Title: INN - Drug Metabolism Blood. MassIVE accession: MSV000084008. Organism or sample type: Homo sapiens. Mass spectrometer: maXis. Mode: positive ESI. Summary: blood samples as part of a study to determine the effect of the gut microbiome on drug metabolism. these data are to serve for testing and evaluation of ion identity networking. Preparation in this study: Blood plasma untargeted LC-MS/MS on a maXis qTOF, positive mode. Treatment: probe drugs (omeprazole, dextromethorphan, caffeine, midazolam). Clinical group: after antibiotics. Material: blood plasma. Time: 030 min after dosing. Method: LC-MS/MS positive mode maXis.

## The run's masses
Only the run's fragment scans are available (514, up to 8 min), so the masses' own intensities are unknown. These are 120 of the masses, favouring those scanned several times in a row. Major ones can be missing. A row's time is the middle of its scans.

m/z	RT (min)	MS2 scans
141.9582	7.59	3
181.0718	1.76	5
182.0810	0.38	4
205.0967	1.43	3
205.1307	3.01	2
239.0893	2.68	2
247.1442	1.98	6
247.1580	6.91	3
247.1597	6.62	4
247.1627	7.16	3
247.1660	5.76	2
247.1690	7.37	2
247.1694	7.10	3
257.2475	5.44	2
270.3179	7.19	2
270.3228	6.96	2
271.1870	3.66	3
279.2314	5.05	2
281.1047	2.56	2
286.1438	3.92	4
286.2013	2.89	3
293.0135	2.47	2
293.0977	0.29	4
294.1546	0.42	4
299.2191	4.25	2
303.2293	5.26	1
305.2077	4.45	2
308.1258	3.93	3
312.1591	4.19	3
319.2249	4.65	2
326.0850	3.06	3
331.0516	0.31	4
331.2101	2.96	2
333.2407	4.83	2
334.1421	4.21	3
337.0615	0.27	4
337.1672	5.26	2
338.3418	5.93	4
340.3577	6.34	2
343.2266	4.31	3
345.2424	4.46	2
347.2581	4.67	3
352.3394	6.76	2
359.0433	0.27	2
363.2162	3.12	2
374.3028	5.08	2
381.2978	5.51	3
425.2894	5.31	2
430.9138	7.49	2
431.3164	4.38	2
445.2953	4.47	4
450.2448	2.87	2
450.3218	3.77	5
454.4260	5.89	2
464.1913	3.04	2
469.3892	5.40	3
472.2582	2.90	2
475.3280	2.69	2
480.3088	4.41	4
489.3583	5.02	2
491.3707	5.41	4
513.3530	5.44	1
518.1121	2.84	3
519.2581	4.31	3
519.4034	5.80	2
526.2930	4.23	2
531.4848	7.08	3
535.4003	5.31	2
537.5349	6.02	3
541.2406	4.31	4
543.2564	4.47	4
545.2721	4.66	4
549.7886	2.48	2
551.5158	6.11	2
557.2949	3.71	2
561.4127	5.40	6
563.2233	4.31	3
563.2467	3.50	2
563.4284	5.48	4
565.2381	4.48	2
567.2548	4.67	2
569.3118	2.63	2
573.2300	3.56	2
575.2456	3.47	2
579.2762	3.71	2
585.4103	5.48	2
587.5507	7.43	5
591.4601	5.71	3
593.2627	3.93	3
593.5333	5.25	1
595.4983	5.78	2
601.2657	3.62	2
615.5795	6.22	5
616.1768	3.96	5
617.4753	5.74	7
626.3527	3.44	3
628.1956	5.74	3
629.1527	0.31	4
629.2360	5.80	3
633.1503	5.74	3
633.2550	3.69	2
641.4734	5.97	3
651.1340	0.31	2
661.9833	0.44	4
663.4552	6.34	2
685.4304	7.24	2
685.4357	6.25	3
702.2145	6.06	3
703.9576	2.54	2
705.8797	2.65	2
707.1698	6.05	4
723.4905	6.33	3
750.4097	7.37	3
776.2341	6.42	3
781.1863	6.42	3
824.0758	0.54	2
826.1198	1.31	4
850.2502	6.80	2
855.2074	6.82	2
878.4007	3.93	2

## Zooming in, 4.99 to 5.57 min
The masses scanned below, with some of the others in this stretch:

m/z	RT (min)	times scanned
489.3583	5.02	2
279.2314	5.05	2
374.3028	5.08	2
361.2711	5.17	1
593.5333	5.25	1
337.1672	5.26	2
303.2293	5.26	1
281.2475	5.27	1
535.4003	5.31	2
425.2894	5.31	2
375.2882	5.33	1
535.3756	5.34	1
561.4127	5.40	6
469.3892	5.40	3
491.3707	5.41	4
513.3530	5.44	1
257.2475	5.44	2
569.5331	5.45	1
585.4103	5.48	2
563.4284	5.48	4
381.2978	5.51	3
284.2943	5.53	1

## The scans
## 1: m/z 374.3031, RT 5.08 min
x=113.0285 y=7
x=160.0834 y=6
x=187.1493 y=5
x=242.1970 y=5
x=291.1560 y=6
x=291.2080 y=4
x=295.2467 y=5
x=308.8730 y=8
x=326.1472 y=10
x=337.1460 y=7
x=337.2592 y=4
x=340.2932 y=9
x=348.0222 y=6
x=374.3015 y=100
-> The ion is C22H41NNaO2+. Another ion of the same compound would help confirm this.

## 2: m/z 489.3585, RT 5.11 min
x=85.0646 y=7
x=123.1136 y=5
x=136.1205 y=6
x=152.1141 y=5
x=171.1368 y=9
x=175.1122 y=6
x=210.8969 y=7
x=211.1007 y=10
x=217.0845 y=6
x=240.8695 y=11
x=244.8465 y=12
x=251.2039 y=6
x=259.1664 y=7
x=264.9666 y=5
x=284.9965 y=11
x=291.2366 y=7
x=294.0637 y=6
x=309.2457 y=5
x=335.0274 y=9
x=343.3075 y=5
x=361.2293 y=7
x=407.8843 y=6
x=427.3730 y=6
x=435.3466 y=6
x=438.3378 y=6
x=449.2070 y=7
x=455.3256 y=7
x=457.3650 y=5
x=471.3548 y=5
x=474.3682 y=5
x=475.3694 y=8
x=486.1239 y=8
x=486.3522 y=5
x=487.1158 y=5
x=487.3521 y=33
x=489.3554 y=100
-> Ion formula probably C30H49O5+.

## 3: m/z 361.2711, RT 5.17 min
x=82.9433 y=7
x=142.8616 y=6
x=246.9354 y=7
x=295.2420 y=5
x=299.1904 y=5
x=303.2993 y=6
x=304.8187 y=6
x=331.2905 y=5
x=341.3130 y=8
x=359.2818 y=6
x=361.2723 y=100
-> Ion formula probably C23H37O3+. Possibly formed in the source.

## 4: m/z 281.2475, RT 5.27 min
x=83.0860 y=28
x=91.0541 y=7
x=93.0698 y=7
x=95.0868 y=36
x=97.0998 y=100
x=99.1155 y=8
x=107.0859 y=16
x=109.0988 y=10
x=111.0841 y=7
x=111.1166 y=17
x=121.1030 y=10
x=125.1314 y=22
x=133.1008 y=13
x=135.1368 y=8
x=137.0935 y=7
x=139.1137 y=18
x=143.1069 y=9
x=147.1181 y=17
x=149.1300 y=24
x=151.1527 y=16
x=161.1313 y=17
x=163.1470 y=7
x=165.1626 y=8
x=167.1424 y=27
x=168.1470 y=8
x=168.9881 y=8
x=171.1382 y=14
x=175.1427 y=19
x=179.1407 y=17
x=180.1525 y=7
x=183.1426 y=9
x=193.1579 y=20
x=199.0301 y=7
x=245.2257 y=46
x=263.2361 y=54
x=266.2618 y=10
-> Likely formula C18H32O2 ([M+H]+, ion C18H33O2+).
Peaks: 83.0860 C6H11+; 91.0541 C7H7+; 93.0698 C7H9+; 95.0868 C7H11+; 97.0998 C7H13+; 99.1155 C7H15+; 107.0859 C8H11+; 111.1166 C8H15+; 121.1030 C9H13+; 125.1314 C9H17+; 133.1008 C10H13+; 139.1137 C9H15O+; 143.1069 C8H15O2+; 147.1181 C11H15+; 163.1470 C12H19+; 165.1626 C12H21+; 167.1424 C11H19O+; 171.1382 C10H19O2+; 193.1579 C13H21O+ (loss of C5H12O); 245.2257 C18H29+ (loss of 2 H2O); 263.2361 C18H31O+ (loss of H2O)

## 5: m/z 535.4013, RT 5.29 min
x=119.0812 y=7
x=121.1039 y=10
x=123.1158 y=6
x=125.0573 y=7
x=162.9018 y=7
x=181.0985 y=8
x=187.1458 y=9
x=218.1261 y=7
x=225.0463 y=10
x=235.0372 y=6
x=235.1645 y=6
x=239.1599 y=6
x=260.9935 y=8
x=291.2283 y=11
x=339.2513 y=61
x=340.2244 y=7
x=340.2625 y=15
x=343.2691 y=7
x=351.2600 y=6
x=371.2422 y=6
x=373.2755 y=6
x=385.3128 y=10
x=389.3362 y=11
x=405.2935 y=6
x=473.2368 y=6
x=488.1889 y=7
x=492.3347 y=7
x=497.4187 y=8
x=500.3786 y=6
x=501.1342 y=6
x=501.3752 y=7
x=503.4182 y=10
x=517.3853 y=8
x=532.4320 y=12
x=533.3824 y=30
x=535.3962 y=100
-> Ion formula probably C32H55O6+. A better scan would help confirm this.

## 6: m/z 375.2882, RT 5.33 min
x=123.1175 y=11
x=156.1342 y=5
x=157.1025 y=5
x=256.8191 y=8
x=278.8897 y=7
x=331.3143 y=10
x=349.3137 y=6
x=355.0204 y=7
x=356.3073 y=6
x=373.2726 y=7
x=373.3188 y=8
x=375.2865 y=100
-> Ion formula probably C22H40NaO3+. Another ion of the same compound would help confirm this.

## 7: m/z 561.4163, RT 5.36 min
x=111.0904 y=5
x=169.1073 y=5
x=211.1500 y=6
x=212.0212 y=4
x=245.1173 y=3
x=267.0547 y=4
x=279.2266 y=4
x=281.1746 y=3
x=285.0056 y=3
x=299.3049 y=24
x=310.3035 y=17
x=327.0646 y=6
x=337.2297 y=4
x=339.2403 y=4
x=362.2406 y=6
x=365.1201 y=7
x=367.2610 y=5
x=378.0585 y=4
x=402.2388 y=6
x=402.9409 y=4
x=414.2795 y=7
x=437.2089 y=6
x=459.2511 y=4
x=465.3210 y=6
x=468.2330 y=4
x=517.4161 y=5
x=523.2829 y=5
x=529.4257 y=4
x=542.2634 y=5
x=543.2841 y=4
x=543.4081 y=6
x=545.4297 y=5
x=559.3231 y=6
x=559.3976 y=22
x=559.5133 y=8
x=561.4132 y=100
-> Ion formula probably C32H58NaO6+. A better scan would help confirm this.

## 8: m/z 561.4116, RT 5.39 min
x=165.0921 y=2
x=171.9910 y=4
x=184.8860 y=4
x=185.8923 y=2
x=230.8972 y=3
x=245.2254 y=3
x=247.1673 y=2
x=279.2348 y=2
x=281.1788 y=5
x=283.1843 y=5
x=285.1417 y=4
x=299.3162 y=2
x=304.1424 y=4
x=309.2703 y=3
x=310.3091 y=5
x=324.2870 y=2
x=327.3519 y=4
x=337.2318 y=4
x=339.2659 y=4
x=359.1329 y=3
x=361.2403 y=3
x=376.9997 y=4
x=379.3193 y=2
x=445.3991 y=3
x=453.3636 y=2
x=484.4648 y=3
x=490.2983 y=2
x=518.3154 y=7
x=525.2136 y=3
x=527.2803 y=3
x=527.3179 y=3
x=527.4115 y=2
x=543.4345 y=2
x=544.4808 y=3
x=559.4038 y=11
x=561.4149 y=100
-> Ion formula probably C32H58NaO6+. A better scan would help confirm this.

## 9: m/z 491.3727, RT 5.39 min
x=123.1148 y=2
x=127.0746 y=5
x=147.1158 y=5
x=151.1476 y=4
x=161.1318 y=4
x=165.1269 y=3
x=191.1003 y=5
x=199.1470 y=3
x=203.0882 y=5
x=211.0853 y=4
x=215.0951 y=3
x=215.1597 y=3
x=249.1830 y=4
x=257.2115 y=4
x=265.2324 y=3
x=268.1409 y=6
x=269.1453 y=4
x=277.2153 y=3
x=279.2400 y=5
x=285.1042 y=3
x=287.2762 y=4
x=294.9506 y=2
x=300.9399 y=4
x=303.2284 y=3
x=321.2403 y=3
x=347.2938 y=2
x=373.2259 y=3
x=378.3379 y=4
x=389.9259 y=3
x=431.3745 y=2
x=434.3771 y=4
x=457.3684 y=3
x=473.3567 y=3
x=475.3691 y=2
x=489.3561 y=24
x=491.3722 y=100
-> Ion formula probably C30H51O5+. A better scan would help confirm this.

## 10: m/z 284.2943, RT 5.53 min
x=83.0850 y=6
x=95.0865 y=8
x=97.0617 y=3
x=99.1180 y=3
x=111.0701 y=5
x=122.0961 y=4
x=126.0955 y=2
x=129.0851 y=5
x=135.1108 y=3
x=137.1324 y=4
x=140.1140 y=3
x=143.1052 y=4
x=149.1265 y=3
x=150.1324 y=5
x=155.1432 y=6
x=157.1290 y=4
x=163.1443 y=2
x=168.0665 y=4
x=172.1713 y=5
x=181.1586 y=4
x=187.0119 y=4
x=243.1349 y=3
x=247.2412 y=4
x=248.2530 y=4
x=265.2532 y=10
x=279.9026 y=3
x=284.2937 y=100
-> Ion formula probably C18H38NO+.

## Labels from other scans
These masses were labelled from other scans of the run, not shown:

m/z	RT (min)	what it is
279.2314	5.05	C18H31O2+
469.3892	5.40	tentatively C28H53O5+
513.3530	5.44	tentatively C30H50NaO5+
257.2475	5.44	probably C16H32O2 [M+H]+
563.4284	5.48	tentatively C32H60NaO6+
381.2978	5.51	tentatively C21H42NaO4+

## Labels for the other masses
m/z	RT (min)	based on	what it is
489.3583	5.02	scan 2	tentatively C30H49O5+
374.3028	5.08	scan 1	probably C22H41NNaO2+
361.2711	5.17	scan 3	tentatively C23H37O3+
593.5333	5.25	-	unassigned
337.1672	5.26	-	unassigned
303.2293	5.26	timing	probably [M+Na]+ of the molecule that gives 281.2475 (C18H32O2)
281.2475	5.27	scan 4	probably C18H32O2 [M+H]+
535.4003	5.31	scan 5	tentatively C32H55O6+
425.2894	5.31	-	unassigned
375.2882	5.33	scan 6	tentatively C22H40NaO3+
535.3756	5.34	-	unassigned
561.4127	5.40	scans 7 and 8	tentatively C32H58NaO6+
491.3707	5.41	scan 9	tentatively C30H51O5+
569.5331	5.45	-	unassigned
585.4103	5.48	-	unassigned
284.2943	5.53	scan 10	tentatively C18H38NO+

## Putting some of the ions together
- At 5.27 min, 2 masses probably come from one molecule, C18H32O2: 281.2475 [M+H]+ and 303.2293 [M+Na]+.